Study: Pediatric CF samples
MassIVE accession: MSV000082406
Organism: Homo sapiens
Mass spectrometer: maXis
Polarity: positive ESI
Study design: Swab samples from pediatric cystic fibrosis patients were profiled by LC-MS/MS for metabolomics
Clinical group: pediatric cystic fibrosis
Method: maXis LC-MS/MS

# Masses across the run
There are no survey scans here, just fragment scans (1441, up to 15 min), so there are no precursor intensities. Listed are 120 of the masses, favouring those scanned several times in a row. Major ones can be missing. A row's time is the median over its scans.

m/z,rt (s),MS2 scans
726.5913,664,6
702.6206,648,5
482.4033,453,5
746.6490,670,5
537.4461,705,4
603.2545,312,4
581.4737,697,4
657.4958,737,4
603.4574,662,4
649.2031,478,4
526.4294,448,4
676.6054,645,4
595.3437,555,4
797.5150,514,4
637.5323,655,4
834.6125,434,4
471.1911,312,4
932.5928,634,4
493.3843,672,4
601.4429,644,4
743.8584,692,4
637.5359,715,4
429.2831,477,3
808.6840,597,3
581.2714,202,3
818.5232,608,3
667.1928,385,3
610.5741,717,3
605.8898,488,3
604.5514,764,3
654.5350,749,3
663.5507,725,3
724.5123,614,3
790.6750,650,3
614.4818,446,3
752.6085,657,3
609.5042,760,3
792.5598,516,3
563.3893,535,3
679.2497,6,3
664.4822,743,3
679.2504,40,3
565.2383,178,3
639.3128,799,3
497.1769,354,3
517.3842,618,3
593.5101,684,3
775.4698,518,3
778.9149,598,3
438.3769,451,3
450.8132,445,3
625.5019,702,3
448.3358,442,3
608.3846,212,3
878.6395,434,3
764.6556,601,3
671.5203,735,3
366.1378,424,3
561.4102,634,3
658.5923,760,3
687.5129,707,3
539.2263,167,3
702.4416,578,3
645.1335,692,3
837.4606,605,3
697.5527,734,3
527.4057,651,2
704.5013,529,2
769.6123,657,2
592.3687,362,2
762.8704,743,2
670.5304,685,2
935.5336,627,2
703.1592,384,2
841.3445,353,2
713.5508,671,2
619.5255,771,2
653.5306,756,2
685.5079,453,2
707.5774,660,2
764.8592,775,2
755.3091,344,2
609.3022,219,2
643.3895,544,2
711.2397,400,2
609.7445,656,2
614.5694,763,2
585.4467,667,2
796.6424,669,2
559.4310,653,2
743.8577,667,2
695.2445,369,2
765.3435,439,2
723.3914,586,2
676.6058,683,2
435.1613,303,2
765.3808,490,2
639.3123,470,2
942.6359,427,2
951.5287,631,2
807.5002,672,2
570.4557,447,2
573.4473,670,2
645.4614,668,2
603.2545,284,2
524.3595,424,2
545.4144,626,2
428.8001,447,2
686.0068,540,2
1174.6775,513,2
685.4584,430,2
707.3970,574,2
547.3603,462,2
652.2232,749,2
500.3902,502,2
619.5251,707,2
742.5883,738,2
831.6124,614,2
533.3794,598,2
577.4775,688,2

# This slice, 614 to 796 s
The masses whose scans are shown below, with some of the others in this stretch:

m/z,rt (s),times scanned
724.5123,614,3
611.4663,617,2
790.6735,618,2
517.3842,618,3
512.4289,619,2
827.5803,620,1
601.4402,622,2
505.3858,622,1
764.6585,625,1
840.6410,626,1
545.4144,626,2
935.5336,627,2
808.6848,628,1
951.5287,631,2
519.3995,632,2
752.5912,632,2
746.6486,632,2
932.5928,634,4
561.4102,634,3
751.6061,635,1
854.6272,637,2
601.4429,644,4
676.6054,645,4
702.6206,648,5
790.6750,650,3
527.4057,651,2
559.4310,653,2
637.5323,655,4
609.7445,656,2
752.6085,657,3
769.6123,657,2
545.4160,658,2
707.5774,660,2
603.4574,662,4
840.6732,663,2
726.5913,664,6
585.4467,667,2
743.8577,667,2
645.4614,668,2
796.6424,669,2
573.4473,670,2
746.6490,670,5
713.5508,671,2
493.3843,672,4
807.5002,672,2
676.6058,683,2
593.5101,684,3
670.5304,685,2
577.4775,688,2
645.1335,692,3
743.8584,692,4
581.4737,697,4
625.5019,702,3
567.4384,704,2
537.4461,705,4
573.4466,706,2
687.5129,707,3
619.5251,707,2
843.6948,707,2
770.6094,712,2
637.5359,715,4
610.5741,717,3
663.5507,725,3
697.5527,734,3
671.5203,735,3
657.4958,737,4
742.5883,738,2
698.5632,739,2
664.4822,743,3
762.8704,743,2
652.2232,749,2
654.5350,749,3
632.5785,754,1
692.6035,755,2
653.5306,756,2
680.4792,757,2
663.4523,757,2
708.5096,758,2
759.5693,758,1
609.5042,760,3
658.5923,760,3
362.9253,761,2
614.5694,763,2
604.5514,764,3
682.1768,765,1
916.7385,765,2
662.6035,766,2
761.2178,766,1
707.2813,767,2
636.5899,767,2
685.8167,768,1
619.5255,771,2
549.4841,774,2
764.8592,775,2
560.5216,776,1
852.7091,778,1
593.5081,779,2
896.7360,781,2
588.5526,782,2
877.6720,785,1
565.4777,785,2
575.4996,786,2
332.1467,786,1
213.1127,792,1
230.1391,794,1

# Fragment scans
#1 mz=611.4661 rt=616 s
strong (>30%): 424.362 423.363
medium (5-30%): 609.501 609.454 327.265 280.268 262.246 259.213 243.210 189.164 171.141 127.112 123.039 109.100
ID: Tentative composition C39H63O5+. This scan alone may not settle the call. (p = 0.82).
Peak formulas, by exact mass: m/z 423.363 C30H47O+; m/z 243.210 C18H27+; m/z 189.164 C14H21+; m/z 127.112 C8H15O+; m/z 109.100 C8H13+

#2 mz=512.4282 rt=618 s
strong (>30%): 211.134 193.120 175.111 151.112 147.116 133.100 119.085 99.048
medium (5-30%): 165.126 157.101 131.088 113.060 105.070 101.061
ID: Tentative composition C30H58NO5+. (p = 0.61).
Peak formulas, by exact mass: m/z 211.134 C15H17N+•; m/z 175.111 C12H15O+; m/z 165.126 C11H17O+; m/z 157.101 C12H13+; m/z 151.112 C10H15O+; m/z 147.116 C11H15+; m/z 133.100 C10H13+; m/z 119.085 C9H11+; m/z 113.060 C6H9O2+; m/z 105.070 C8H9+

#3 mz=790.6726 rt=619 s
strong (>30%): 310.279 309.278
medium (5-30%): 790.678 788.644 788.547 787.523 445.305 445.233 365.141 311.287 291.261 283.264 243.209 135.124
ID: C45H92NO9+; most likely C45H88O9 as [M+NH4]+. No structure assigned. This scan alone may not settle the call. (p = 0.74).
Peak formulas, by exact mass: m/z 790.678 C45H92NO9+ (precursor); m/z 309.278 C20H37O2+; m/z 243.209 C18H27+
Chance of each structure for C45H88O9 [M+NH4]+: CCCCCCCCC=CCCCCCCCC(=O)OCCOCCOCCOCCOCCOCCOCCOCCCCCCCCCCCCC (in silico) (0.15); other (0.85)

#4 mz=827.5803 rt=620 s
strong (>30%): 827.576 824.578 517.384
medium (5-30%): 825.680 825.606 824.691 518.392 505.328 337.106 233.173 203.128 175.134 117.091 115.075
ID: Fragments with one fitting formula: 117.091 C6H13O2+, 115.075 C6H11O2+. No formula scored well. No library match.

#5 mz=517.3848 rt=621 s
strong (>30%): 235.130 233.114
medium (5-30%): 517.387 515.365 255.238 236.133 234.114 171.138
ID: Tentative composition C30H54NaO5+. Another ion of the same compound would help confirm this. (p = 0.63).
Peak formulas, by exact mass: m/z 517.387 C30H54NaO5+ (precursor); m/z 235.130 C12H20NaO3+; m/z 233.114 C12H18NaO3+; m/z 171.138 C10H19O2+

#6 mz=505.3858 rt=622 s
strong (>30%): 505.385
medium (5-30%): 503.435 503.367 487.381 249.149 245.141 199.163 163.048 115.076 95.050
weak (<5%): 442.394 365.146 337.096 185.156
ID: Tentative composition C31H53O5+. This scan alone may not settle the call.

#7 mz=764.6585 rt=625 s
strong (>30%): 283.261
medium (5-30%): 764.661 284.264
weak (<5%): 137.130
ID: Tentatively CCCCCCCCCCCCCCCC(=O)OCCOCCOCCOCCOCCOCCOCCOCCCCCCCCCCCCC or a related isomer (C43H86O9, [M+NH4]+). (p = 0.51).
Peak formulas, by exact mass: m/z 764.661 C43H90NO9+ (precursor); m/z 283.261 C18H35O2+

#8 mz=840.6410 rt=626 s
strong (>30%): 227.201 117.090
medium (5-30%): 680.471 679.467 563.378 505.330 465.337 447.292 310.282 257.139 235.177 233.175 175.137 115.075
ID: Tentative composition C44H90NO13+. This scan alone may not settle the call.

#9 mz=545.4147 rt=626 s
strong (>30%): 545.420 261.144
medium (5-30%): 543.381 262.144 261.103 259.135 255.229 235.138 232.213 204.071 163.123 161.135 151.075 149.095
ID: Tentative composition C32H58NaO5+. This scan alone may not settle the call. (p = 0.72).
Peak formulas, by exact mass: m/z 545.420 C32H58NaO5+ (precursor); m/z 261.144 C14H22NaO3+; m/z 151.075 C9H11O2+; m/z 149.095 C10H13O+

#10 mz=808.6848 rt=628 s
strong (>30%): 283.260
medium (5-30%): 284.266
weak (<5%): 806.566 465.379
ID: Tentative composition C45H94NO10+. This scan alone may not settle the call. Much of the strong signal is not assigned to this ion.

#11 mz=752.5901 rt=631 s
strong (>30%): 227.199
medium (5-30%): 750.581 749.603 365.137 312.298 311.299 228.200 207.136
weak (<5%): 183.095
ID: Tentative composition C40H82NO11+. This scan alone may not settle the call. (p = 0.60).
Peak formulas, by exact mass: m/z 227.199 C14H27O2+
Chance of each structure for C40H78O11 [M+NH4]+: CCCCCCCCCCCC(=O)OCCOCCOCCOCCOCCOCCOCCOCCOC(=O)CCCCCCCCCCC (0.42); other (0.58)

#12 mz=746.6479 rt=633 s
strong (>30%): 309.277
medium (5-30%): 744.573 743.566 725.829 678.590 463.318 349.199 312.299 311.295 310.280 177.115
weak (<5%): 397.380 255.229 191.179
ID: Tentative composition C43H88NO8+. Another ion of the same compound would help confirm this. (p = 0.64).
Peak formulas, by exact mass: m/z 397.380 C29H49+; m/z 311.295 C20H39O2+; m/z 309.277 C20H37O2+; m/z 191.179 C14H23+

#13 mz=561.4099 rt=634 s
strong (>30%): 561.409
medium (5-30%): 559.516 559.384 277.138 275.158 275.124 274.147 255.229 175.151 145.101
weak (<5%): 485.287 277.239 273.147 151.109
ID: Fragments with one fitting formula: 145.101 C11H13+. No formula scored well. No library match.

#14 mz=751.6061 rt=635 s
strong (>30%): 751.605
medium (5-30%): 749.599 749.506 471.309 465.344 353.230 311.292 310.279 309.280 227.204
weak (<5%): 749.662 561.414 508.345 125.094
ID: No formula scored well. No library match.

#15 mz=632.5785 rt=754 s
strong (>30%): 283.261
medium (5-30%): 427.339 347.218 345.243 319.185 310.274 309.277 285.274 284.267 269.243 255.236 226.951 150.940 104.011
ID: Tentatively CCCCCCCCCCCCCCCC(=O)OCCOCCOCCOCCOCCCCCCCCCCCCC or a related isomer (C37H74O6, [M+NH4]+). (p = 0.51). Class: Fatty Acyls. This scan alone may not settle the call.
Peak formulas, by exact mass: m/z 310.274 C19H36NO2+; m/z 309.277 C20H37O2+; m/z 283.261 C18H35O2+
Chance of each structure for C37H74O6 [M+NH4]+: CCCCCCCCCCCCCCCC(=O)OCCOCCOCCOCCOCCCCCCCCCCCCC (0.32); other (0.68)

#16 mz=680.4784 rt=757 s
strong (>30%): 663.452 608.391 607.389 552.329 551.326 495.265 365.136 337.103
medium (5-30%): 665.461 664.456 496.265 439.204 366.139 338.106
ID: Likely Tris(2,4-di-tert-butylphenyl)phosphate, CC(C)(C)c1ccc(OP(=O)(Oc2ccc(C(C)(C)C)cc2C(C)(C)C)Oc2ccc(C(C)(C)C)cc2C(C)(C)C)c(C(C)(C)C)c1 (C42H63O4P, [M+NH4]+). (p = 0.75). Class: Organic phosphoric acids and derivatives. This scan alone may not settle the call.
Peak formulas, by exact mass: m/z 663.452 C42H64O4P+ loss of NH3; m/z 607.389 C38H56O4P+ loss of C4H11N; m/z 551.326 C34H48O4P+; m/z 495.265 C30H40O4P+
Chance of each structure for C42H63O4P [M+NH4]+: Tris(2,4-di-tert-butylphenyl)phosphate, CC(C)(C)c1ccc(OP(=O)(Oc2ccc(C(C)(C)C)cc2C(C)(C)C)Oc2ccc(C(C)(C)C)cc2C(C)(C)C)c(C(C)(C)C)c1 (0.75); other (0.25)

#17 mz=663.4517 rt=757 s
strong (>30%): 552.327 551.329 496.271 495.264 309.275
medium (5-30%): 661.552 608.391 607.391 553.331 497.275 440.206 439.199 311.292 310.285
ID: Appears at about the same time as scan 16, and together they fit one molecule, C42H63O4P, as [M+NH4]+ there and [M+H]+ here. Likely Tris(2,4-di-tert-butylphenyl)phosphate, CC(C)(C)c1ccc(OP(=O)(Oc2ccc(C(C)(C)C)cc2C(C)(C)C)Oc2ccc(C(C)(C)C)cc2C(C)(C)C)c(C(C)(C)C)c1 (C42H63O4P, [M+H]+). (p = 0.80). Class: Organic phosphoric acids and derivatives.
Peak formulas, by exact mass: m/z 607.391 C38H56O4P+ loss of C4H8; m/z 551.329 C34H48O4P+; m/z 496.271 C30H41O4P+•; m/z 495.264 C30H40O4P+
Chance of each structure for C42H63O4P [M+H]+: Tris(2,4-di-tert-butylphenyl)phosphate, CC(C)(C)c1ccc(OP(=O)(Oc2ccc(C(C)(C)C)cc2C(C)(C)C)Oc2ccc(C(C)(C)C)cc2C(C)(C)C)c(C(C)(C)C)c1 (0.80); other (0.20)

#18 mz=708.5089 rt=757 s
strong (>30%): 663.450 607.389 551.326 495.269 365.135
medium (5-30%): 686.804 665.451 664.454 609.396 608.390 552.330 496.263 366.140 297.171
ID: Neutral losses: C2H7N to 663.450. No formula scored well. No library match.

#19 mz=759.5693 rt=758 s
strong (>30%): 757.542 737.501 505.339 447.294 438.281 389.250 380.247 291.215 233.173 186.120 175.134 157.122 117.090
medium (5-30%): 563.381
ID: Tentative composition C42H81NO8P+. What was isolated is the M+1 isotope of that ion.

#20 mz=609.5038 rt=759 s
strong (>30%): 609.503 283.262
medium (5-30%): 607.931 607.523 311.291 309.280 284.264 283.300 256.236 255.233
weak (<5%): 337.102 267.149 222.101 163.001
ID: Tentative composition C37H69O6+. This scan alone may not settle the call.

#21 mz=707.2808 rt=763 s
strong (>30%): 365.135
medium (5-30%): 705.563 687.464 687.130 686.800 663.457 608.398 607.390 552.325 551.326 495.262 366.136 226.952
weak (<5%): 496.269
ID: Tentative composition C40H44NaO10+. (p = 0.76).
Peak formulas, by exact mass: m/z 495.262 C35H36NaO+; m/z 365.135 C20H22NaO5+

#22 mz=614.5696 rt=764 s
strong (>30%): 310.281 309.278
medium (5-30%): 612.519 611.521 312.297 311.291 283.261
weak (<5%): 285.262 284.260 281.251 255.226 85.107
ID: Tentative composition C37H76NO5+. (p = 0.60).
Peak formulas, by exact mass: m/z 309.278 C20H37O2+; m/z 283.261 C18H35O2+

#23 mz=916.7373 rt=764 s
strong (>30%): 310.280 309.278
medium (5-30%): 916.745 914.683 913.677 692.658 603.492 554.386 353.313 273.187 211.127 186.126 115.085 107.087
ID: Tentative composition C59H98NO6+.
Peak formulas, by exact mass: m/z 916.745 C59H98NO6+ (precursor); m/z 309.278 C20H37O2+

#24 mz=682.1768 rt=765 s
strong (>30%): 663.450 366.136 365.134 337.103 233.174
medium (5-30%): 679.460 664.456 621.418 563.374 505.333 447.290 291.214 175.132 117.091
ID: Fragments with one fitting formula: 117.091 C6H13O2+. No formula scored well. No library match.

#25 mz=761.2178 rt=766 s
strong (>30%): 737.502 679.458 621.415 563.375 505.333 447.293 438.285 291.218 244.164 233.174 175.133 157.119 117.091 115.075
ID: Fragments with one fitting formula: 117.091 C6H13O2+, 115.075 C6H11O2+. No formula scored well. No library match.

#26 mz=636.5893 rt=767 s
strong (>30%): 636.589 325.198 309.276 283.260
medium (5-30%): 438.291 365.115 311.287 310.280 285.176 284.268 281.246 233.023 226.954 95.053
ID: Tentative composition C40H78NO4+. This scan alone may not settle the call.

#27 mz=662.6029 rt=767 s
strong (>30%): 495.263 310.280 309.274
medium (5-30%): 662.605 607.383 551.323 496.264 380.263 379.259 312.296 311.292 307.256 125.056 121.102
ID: Tentative composition C42H80NO4+. This scan alone may not settle the call. Much of the strong signal is not assigned to this ion.

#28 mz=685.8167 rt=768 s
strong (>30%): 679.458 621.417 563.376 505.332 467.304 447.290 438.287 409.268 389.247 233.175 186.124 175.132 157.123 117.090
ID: No formula scored well. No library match.

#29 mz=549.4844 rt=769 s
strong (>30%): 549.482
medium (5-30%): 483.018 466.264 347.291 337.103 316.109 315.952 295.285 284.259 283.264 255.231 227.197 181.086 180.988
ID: Tentative composition C33H66NaO4+. Another ion of the same compound would help confirm this.

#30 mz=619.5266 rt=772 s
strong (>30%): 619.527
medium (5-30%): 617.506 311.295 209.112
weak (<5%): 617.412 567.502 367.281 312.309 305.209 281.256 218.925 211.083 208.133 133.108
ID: Tentative composition C39H71O5+. This scan alone may not settle the call.

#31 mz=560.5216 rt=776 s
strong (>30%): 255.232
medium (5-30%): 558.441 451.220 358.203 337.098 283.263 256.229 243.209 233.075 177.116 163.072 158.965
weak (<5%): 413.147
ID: Tentative composition C33H70NO5+. This scan alone may not settle the call. (p = 0.74).
Peak formulas, by exact mass: m/z 283.263 C18H35O2+; m/z 255.232 C16H31O2+

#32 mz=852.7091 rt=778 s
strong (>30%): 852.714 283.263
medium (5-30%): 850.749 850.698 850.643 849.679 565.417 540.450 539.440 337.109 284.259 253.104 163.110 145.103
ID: Tentative composition C54H94NO6+. This scan alone may not settle the call.

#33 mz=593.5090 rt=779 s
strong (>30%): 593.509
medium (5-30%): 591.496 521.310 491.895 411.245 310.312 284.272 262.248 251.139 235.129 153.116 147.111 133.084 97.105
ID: Tentative composition C35H70NaO5+. Another ion of the same compound would help confirm this.

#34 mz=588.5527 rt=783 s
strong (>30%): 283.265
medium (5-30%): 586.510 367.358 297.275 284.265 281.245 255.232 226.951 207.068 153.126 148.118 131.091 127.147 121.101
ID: Tentative composition C35H74NO5+. This scan alone may not settle the call.

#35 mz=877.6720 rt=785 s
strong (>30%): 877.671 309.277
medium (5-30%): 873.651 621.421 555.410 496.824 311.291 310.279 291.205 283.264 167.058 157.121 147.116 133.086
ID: Fragments with one fitting formula: 147.116 C11H15+, 133.086 C6H13O3+. Possible markers: 133.086 (polyethylene glycol unit). No formula scored well. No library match.

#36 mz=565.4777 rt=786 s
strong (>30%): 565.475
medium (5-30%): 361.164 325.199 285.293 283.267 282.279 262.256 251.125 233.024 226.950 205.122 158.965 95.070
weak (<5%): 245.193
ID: Tentative composition C33H66NaO5+. Another ion of the same compound would help confirm this.

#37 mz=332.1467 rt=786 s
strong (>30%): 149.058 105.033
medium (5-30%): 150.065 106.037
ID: [M+NH4]+ of C18H18O5; best candidate, uncertain: Diethylene glycol dibenzoate, O=C(OCCOCCOC(=O)c1ccccc1)c1ccccc1. This scan alone may not settle the call. (p = 0.65).
Peak formulas, by exact mass: m/z 149.058 C9H9O2+; m/z 105.033 C7H5O+
Chance of each structure for C18H18O5 [M+NH4]+: Diethylene glycol dibenzoate, O=C(OCCOCCOC(=O)c1ccccc1)c1ccccc1 (0.65); other (0.35)

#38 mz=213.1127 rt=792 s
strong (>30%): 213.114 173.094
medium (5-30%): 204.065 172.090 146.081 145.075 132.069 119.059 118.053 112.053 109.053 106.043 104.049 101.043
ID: Tentative composition C12H13N4+.

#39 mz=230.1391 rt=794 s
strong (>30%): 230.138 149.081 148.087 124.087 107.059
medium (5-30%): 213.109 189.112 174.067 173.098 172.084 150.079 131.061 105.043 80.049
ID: Tentative composition C12H16N5+. (p = 0.63).
Peak formulas, by exact mass: m/z 230.138 C12H16N5+ (precursor); m/z 149.081 C7H9N4+ loss of C5H7N; m/z 148.087 C8H10N3+ loss of C4H6N2; m/z 124.087 C6H10N3+; m/z 80.049 C5H6N+

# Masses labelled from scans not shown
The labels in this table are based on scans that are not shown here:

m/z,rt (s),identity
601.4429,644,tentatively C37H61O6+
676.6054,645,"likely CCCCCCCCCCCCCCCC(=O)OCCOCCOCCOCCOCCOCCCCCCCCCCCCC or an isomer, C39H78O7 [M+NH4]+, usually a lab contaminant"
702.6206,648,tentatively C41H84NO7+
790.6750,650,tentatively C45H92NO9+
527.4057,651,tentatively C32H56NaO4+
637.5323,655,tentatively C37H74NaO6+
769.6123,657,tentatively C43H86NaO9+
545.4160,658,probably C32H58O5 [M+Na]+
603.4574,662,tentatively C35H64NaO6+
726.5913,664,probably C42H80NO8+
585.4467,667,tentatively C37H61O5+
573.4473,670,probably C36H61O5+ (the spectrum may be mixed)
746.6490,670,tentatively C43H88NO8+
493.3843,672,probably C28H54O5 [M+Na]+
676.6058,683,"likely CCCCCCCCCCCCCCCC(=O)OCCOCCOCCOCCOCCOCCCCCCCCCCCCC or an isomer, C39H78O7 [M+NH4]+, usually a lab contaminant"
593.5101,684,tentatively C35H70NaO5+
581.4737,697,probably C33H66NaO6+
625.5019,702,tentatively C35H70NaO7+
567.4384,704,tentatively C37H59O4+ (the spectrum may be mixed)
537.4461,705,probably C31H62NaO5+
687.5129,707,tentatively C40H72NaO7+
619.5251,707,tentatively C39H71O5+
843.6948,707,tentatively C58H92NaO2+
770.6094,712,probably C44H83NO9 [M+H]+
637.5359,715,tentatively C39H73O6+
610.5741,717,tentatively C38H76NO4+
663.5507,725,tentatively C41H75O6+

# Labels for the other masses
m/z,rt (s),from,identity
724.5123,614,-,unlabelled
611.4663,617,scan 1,tentatively C39H63O5+
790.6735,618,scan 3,probably C45H88O9 [M+NH4]+
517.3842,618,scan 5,tentatively C30H54NaO5+
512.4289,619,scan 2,tentatively C30H58NO5+
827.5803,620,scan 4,unlabelled
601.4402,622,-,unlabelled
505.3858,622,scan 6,tentatively C31H53O5+
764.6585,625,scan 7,"tentatively CCCCCCCCCCCCCCCC(=O)OCCOCCOCCOCCOCCOCCOCCOCCCCCCCCCCCCC or an isomer, C43H86O9 [M+NH4]+, usually a lab contaminant"
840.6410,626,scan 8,tentatively C44H90NO13+
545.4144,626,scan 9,tentatively C32H58NaO5+
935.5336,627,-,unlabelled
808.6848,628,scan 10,tentatively C45H94NO10+ (the spectrum may be mixed)
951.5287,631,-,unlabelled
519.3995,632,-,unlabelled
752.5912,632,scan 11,tentatively C40H82NO11+
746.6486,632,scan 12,tentatively C43H88NO8+
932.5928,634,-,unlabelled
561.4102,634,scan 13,unlabelled
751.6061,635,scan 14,unlabelled
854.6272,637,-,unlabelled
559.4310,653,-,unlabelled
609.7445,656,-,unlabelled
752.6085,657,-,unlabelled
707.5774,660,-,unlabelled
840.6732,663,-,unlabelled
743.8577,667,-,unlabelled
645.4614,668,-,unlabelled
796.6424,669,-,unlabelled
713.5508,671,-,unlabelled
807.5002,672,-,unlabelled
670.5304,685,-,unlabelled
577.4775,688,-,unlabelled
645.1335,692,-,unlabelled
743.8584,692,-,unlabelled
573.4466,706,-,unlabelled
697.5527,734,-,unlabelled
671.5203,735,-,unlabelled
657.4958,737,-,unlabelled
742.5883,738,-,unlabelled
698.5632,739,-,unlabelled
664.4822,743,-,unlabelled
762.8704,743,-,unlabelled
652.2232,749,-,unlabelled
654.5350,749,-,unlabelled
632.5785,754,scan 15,"tentatively CCCCCCCCCCCCCCCC(=O)OCCOCCOCCOCCOCCCCCCCCCCCCC or an isomer, C37H74O6 [M+NH4]+, usually a lab contaminant"
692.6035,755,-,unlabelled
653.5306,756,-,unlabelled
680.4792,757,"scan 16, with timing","probably [M+NH4]+ of the molecule that gives 663.4523 (likely Tris(2,4-di-tert-butylphenyl)phosphate), usually a lab contaminant"
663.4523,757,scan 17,"likely Tris(2,4-di-tert-butylphenyl)phosphate, C42H63O4P [M+H]+, usually a lab contaminant"
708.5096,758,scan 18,unlabelled
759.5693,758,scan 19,perhaps an isotope peak of C42H81NO8P+
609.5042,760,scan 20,tentatively C37H69O6+
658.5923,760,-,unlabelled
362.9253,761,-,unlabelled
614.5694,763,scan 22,tentatively C37H76NO5+
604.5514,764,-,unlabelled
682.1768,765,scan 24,unlabelled
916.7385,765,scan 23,tentatively C59H98NO6+
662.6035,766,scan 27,tentatively C42H80NO4+ (the spectrum may be mixed)
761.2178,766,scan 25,unlabelled
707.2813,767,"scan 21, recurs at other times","tentatively C40H44NaO10+ (perhaps background, or a peak's tail)"
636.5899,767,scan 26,tentatively C40H78NO4+
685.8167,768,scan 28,unlabelled
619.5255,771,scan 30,tentatively C39H71O5+
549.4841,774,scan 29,tentatively C33H66NaO4+
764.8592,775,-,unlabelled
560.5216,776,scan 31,tentatively C33H70NO5+
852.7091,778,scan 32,tentatively C54H94NO6+
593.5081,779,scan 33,tentatively C35H70NaO5+
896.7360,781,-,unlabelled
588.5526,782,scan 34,tentatively C35H74NO5+
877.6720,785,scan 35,unlabelled
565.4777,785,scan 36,tentatively C33H66NaO5+
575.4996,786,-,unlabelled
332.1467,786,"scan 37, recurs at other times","tentatively Diethylene glycol dibenzoate, C18H18O5 [M+NH4]+, usually a lab contaminant (perhaps background, or a peak's tail)"
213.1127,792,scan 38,tentatively C12H13N4+
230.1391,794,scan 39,tentatively C12H16N5+

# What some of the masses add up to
- At 757 s, 2 masses probably come from one molecule, likely Tris(2,4-di-tert-butylphenyl)phosphate (C42H63O4P), usually a lab contaminant: 663.4523 [M+H]+ and 680.4792 [M+NH4]+.